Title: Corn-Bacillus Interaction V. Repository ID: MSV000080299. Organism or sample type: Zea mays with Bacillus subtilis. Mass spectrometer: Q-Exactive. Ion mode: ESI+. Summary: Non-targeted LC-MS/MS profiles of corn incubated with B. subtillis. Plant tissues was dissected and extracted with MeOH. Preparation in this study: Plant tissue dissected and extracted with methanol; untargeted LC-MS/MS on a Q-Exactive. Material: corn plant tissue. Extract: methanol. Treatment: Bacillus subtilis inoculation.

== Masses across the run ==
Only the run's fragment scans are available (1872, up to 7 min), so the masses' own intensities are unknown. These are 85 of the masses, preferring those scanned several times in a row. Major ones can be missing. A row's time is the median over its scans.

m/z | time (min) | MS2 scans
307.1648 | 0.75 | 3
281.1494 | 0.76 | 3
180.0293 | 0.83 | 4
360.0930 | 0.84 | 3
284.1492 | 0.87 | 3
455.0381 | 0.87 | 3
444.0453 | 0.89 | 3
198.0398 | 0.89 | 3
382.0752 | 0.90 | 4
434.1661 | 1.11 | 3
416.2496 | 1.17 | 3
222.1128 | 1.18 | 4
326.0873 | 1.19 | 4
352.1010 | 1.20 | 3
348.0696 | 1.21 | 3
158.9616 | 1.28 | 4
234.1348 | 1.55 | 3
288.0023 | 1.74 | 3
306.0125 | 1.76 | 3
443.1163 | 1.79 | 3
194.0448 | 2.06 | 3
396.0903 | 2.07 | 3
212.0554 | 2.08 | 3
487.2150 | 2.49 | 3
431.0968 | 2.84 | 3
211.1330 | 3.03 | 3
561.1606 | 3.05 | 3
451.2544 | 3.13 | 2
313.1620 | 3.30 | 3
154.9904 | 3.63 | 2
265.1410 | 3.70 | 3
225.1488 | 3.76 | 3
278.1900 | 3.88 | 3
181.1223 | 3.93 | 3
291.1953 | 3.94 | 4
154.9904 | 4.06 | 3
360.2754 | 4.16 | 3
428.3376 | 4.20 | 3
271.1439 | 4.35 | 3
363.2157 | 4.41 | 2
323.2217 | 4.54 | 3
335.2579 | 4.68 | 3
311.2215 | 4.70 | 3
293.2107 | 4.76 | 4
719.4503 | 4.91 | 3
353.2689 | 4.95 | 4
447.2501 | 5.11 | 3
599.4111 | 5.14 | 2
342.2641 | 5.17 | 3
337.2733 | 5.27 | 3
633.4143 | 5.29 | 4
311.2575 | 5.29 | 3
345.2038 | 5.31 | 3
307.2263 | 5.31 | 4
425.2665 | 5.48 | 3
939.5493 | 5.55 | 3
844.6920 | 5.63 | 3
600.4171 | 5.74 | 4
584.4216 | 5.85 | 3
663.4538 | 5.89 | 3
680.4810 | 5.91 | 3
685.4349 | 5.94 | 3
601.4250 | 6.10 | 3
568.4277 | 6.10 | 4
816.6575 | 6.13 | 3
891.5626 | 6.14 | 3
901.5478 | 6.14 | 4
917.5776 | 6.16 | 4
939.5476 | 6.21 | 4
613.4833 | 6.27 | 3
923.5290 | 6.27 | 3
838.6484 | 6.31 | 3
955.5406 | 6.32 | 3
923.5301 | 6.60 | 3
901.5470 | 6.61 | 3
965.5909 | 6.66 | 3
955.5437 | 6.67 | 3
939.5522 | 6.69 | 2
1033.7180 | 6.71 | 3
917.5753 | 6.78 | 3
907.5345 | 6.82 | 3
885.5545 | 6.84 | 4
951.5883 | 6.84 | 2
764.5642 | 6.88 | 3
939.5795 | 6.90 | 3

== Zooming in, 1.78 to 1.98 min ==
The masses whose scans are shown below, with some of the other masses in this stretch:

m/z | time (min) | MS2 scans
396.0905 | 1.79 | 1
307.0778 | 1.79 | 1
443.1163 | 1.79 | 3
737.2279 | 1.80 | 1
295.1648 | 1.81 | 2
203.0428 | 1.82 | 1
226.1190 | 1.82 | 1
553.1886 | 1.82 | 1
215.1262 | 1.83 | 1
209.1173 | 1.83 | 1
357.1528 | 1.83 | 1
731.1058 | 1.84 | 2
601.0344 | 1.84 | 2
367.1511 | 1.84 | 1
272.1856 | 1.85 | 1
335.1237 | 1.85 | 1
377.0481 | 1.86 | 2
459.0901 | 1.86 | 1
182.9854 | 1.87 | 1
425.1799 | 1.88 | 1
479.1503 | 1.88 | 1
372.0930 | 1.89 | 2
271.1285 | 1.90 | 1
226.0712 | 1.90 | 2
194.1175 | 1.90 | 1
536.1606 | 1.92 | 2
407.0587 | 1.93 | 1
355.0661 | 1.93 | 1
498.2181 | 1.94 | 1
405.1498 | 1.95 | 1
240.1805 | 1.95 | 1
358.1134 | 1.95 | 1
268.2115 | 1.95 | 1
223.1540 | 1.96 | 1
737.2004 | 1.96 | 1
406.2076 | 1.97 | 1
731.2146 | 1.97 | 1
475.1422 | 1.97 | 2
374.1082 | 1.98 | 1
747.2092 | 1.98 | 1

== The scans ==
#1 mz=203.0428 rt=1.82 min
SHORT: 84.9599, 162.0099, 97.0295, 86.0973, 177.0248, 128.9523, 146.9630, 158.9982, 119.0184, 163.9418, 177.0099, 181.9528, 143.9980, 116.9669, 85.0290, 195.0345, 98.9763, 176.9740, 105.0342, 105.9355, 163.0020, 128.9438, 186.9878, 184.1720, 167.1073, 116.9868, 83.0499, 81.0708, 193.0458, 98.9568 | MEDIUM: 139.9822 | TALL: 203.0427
Reads as inorganic or metal-containing ion. A better scan would help confirm this.

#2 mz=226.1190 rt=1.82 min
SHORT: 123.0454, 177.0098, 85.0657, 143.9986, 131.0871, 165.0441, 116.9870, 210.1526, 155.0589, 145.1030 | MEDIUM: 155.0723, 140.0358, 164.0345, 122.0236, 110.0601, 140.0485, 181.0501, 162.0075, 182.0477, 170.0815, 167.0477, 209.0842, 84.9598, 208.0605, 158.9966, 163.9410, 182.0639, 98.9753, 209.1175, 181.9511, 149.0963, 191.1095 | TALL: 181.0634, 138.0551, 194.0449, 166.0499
Fragments with one fitting formula: 170.0815 C8H12NO3+, 149.0963 C10H13O+, 138.0551 C7H8NO2+, 110.0601 C6H8NO+, 85.0657 C5H9O+.

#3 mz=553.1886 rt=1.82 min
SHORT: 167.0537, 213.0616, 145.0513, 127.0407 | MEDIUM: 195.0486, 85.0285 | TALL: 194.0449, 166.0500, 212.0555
[M+NH4]+ of C21H29NO15; a weak lead is DIBOA dihexose, COc1ccc2c(c1)OC(OC1OC(CO)C(O)C(OC3OC(CO)C(O)C(O)C3O)C1O)C(=O)N2O or something close to it. Class: Benzoxazines.
Chance of each structure for C21H29NO15 [M+NH4]+:
DIBOA dihexose, COc1ccc2c(c1)OC(OC1OC(CO)C(O)C(OC3OC(CO)C(O)C(O)C3O)C1O)C(=O)N2O, p=0.26
COc1ccc2c(c1)OC(OC1OC(CO)C(O)C(O)C1O)C(=O)N2OC1OC(CO)C(O)C(O)C1O, p=0.13
COc1ccc2c(c1)OC(OC1OC(COC3OC(CO)C(O)C(O)C3O)C(O)C(O)C1O)C(=O)N2O (in silico), p=0.05
COc1ccc2c(c1)OC(OC1OC(CO)C(OC3OC(CO)C(O)C(O)C3O)C(O)C1O)C(=O)N2O (in silico), p=0.03
DIMBOA + O-Hex-Hex, COc1ccc2c(c1)OC(OC1OC(CO)C(O)C(O)C1OC1OC(CO)C(O)C(O)C1O)C(=O)N2O (in silico), p=0.03
other, p=0.50
Assigned peaks:
212.0555: C9H10NO5+
194.0449: C9H8NO4+
166.0500: C8H8NO3+
85.0285: C4H5O2+

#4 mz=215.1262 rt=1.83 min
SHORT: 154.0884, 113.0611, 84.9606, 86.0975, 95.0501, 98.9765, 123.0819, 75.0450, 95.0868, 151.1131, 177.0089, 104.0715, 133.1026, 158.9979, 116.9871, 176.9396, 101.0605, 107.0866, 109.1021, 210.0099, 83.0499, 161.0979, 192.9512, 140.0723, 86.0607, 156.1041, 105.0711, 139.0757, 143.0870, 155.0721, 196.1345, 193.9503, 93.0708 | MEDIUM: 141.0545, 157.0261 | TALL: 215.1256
Fragments with one fitting formula: 75.0450 C3H7O2+.

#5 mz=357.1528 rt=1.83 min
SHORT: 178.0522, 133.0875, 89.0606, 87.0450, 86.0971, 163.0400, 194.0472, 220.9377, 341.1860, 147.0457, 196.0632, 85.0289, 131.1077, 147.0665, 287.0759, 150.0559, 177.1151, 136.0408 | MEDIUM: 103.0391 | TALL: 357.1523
Fragments with one fitting formula: 103.0391 C4H7O3+, 89.0606 C4H9O2+, 87.0450 C4H7O2+, 86.0971 C5H12N+, 85.0289 C4H5O2+. Possible markers: 89.0606 (polyethylene glycol unit), 86.0971 (leucine or isoleucine immonium).

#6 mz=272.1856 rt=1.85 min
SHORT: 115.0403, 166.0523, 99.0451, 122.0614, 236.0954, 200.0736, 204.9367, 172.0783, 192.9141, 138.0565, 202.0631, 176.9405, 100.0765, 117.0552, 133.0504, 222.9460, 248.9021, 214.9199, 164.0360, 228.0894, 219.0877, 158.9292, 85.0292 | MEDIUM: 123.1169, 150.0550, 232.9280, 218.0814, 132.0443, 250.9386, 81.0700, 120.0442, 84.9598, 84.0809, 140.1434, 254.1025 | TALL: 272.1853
Ion formula probably C14H26NO4+. A better scan would help confirm this.

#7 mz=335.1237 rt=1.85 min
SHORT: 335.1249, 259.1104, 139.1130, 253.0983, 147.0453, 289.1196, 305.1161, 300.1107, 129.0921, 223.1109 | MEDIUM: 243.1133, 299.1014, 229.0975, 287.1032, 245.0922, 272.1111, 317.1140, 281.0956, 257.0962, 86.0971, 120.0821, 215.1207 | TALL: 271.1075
C16H19N2O6+; most likely C16H18N2O6 as [M+H]+. No structure assigned.
Assigned peaks:
335.1249: C16H19N2O6+ precursor
317.1140: C16H17N2O5+ loss of H2O
299.1014: C16H15N2O4+ loss of 2 H2O
289.1196: C15H17N2O4+ loss of CH2O2
287.1032: C15H15N2O4+ loss of CH4O2
271.1075: C15H15N2O3+ loss of CH2O2 + H2O
253.0983: C15H13N2O2+
245.0922: C13H13N2O3+ loss of C3H6O3
243.1133: C14H15N2O2+ loss of C2H4O4
229.0975: C13H13N2O2+
86.0971: C5H12N+

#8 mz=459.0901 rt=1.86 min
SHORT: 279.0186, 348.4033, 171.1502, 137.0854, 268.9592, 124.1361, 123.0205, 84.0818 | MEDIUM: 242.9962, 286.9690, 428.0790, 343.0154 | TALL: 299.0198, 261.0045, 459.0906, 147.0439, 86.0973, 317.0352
Fragments with one fitting formula: 171.1502 C9H19N2O+, 86.0973 C5H12N+. Possible markers: 86.0973 (leucine or isoleucine immonium).

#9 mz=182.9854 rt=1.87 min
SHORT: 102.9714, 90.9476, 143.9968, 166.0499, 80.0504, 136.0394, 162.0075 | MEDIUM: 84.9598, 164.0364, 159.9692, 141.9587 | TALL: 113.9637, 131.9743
Reads as inorganic or metal-containing ion.

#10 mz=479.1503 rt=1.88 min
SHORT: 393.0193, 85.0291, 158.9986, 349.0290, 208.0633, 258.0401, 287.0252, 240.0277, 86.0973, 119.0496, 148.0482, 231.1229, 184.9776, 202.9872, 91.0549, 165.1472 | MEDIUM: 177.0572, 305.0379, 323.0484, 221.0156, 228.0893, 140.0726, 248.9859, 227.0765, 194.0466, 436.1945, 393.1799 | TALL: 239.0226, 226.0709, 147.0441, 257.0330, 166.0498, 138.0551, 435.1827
Fragments with one fitting formula: 138.0551 C7H8NO2+, 86.0973 C5H12N+, 85.0291 C4H5O2+.

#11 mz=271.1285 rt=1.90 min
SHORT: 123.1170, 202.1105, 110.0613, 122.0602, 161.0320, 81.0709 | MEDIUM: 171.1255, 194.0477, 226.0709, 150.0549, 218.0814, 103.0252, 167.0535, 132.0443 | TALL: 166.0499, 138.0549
Ion formula probably C12H19N2O5+.
Chance of each structure for C12H15NO5 [M+NH4]+:
CCOC1Oc2cc(OC)ccc2N(OC)C1=O (in silico), p=0.11
other, p=0.89
Assigned peaks:
226.0709: C10H12NO5+ loss of C2H7N
218.0814: C12H12NO3+ loss of 2 H2O + NH3
166.0499: C8H8NO3+
150.0549: C8H8NO2+
138.0549: C7H8NO2+
132.0443: C8H6NO+
123.1170: C9H15+
122.0602: C7H8NO+
81.0709: C6H9+

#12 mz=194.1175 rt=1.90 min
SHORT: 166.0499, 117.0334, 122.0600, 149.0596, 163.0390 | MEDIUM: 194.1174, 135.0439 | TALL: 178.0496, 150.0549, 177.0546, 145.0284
Ion formula probably C11H16NO2+. Some main peaks are unassigned, so the spectrum may be mixed.

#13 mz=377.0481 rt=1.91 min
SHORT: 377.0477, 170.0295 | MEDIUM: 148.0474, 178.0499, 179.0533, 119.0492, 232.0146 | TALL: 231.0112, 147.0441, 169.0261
[M+Na]+ of C15H14O10; best candidate, uncertain: O=C(O)CC(O)(C(=O)O)C(OC(=O)C=Cc1ccc(O)cc1)C(=O)O.
Chance of each structure for C15H14O10 [M+Na]+:
O=C(O)CC(O)(C(=O)O)C(OC(=O)C=Cc1ccc(O)cc1)C(=O)O, p=0.61
other, p=0.39
Assigned peaks:
377.0477: C15H14NaO10+ precursor
231.0112: C6H8NaO8+
169.0261: C9H6NaO2+
147.0441: C9H7O2+
119.0492: C8H7O+

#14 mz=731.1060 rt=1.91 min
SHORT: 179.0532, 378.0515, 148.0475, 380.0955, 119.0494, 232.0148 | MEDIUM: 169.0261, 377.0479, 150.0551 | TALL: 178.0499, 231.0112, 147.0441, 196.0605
Elutes with scan 13, and the two masses fit one molecule, C15H14O10, as [M+Na]+ there and [2M+Na]+ here. That would make the ion C30H28NaO20+.
Chance of each structure for C15H14O10 [2M+Na]+:
O=C(O)CC(O)(C(=O)O)C(OC(=O)C=Cc1ccc(O)cc1)C(=O)O, p=0.19
other, p=0.81
Assigned peaks:
377.0479: C15H14NaO10+
231.0112: C6H8NaO8+
169.0261: C9H6NaO2+
147.0441: C9H7O2+
119.0494: C8H7O+

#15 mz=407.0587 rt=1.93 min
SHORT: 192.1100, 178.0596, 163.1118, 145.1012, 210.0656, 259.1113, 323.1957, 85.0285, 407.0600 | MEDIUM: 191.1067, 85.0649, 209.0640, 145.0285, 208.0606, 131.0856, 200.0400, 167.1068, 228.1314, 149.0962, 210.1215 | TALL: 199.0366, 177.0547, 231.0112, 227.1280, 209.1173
[M+Na]+ of C16H16O11; a weak lead is 2-Feruloylhydroxycitric acid, COc1cc(C=CC(=O)OC(C(=O)O)C(O)(CC(=O)O)C(=O)O)ccc1O or something close to it.
Chance of each structure for C16H16O11 [M+Na]+:
2-Feruloylhydroxycitric acid, COc1cc(C=CC(=O)OC(C(=O)O)C(O)(CC(=O)O)C(=O)O)ccc1O, p=0.38
other, p=0.62
Assigned peaks:
407.0600: C16H16NaO11+ precursor
231.0112: C6H8NaO8+
199.0366: C10H8NaO3+
191.1067: C12H15O2+
177.0547: C10H9O3+
149.0962: C10H13O+
145.1012: C11H13+
145.0285: C9H5O2+
131.0856: C10H11+
85.0649: C5H9O+
85.0285: C4H5O2+

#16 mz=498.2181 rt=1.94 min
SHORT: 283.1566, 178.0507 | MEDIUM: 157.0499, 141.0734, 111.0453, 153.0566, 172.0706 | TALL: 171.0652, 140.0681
Ion formula probably C20H36NO13+. A better scan would help confirm this.
Chance of each structure for C20H32O13 [M+NH4]+:
COC1C(O)OC(CO)C(OC2OC(C)C(OC(C)=O)C(OC(C)=O)C2OC(C)=O)C1OC, p=0.14
COC1OC(CO)C(OC2OC(COC(C)=O)C(OC(C)=O)C2OC(C)=O)C(OC)C1OC, p=0.07
COC1OC(CO)C(OC2OC(COC(C)=O)C(C)C(O)C2OC(C)=O)C(O)C1OC(C)=O, p=0.06
COC1C(O)OC(COC2OC(C)C(OC(C)=O)C(OC(C)=O)C2OC(C)=O)C(O)C1OC, p=0.05
CC(=O)OCC1OC(OCCOCCOCCO)C(OC(C)=O)C(OC(C)=O)C1OC(C)=O, p=0.05
other, p=0.63
Assigned peaks:
178.0507: C9H8NO3+
171.0652: C8H11O4+
157.0499: C7H9O4+
153.0566: C11H7N+•

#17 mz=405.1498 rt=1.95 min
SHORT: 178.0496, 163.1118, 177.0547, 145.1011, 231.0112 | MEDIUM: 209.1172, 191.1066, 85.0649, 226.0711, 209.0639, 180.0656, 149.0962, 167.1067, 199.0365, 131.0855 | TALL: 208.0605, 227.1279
Ion formula probably C16H25N2O10+.
Chance of each structure for C16H21NO10 [M+NH4]+:
COc1ccc2c(c1OC)OC(OC1OC(CO)C(O)C(O)C1O)C(=O)N2, p=0.38
CON1C(=O)C(OC2OC(CO)C(O)C(O)C2O)Oc2cc(CO)ccc21, p=0.05
other, p=0.57
Assigned peaks:
227.1279: C12H19O4+
226.0711: C10H12NO5+
209.1172: C12H17O3+
208.0605: C10H10NO4+
191.1066: C12H15O2+
180.0656: C9H10NO3+
178.0496: C9H8NO3+
177.0547: C10H9O3+
167.1067: C10H15O2+
163.1118: C11H15O+
149.0962: C10H13O+
145.1011: C11H13+
131.0855: C10H11+
85.0649: C5H9O+

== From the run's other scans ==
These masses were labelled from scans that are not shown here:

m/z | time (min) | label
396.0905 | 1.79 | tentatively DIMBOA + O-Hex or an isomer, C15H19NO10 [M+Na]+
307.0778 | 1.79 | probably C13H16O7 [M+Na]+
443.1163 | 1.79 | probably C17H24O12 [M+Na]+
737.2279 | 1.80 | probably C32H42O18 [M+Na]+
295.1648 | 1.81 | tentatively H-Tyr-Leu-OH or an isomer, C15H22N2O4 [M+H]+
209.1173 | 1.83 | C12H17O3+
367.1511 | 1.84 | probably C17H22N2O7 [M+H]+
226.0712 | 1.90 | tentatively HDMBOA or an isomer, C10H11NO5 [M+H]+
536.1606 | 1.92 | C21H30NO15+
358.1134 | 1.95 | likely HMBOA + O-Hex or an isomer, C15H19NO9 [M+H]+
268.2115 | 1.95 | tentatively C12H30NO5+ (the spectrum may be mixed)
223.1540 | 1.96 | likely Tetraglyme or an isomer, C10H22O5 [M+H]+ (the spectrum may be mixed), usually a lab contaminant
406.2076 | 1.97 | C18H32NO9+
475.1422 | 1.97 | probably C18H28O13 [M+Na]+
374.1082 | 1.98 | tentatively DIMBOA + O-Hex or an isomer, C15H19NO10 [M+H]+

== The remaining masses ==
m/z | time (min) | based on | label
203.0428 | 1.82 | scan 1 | probably an inorganic or metal-containing ion
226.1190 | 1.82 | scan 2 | not assigned
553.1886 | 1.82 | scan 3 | tentatively DIBOA dihexose or an isomer, C21H29NO15 [M+NH4]+
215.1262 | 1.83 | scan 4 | not assigned
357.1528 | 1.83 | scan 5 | not assigned
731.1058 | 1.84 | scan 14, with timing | probably [2M+Na]+ of the molecule that gives 377.0481 (C15H14O10)
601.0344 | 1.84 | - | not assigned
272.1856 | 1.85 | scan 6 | tentatively C14H26NO4+
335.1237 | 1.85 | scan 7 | probably C16H18N2O6 [M+H]+
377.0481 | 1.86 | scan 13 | tentatively O=C(O)CC(O)(C(=O)O)C(OC(=O)C=Cc1ccc(O)cc1)C(=O)O, C15H14O10 [M+Na]+
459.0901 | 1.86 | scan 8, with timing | probably [M+K]+ of the molecule that gives 443.1163 (C17H24O12)
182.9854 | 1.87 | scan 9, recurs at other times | probably an inorganic or metal-containing ion (perhaps background, or a peak's tail)
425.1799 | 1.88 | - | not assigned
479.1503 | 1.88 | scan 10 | not assigned
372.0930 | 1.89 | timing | probably [M+NH4]+ of the molecule that gives 377.0481 (C15H14O10)
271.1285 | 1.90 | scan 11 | tentatively C12H19N2O5+
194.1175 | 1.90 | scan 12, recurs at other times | tentatively C11H16NO2+ (the spectrum may be mixed) (perhaps background, or a peak's tail)
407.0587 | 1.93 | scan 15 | tentatively 2-Feruloylhydroxycitric acid or an isomer, C16H16O11 [M+Na]+
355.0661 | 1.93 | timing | probably [M+H]+ of the molecule that gives 377.0481 (C15H14O10)
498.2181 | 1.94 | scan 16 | tentatively C20H36NO13+
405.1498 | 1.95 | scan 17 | tentatively C16H25N2O10+
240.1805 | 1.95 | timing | probably [M+NH4]+ of the molecule that gives 223.1540 (likely Tetraglyme or an isomer), usually a lab contaminant
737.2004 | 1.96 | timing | probably [2M+Na]+ of the molecule that gives 358.1134 (likely HMBOA + O-Hex or an isomer)
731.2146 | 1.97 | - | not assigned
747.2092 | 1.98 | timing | probably [2M+H]+ of the molecule that gives 374.1082 (tentatively DIMBOA + O-Hex or an isomer)

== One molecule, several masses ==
- At 1.79 min, 2 masses probably come from one molecule, C17H24O12: 443.1163 [M+Na]+ and 459.0901 [M+K]+.
- At 1.86 min, 4 masses probably come from one molecule, tentatively O=C(O)CC(O)(C(=O)O)C(OC(=O)C=Cc1ccc(O)cc1)C(=O)O (C15H14O10): 377.0481 [M+Na]+, 355.0661 [M+H]+, 372.0930 [M+NH4]+ and 731.1058 [2M+Na]+.
- At 1.95 min, 2 masses probably come from one molecule, likely HMBOA + O-Hex or an isomer (C15H19NO9): 358.1134 [M+H]+ and 737.2004 [2M+Na]+.
- At 1.96 min, 2 masses probably come from one molecule, likely Tetraglyme or an isomer (C10H22O5), usually a lab contaminant: 223.1540 [M+H]+ and 240.1805 [M+NH4]+.
- At 1.98 min, 2 masses probably come from one molecule, tentatively DIMBOA + O-Hex or an isomer (C15H19NO10): 374.1082 [M+H]+ and 747.2092 [2M+H]+.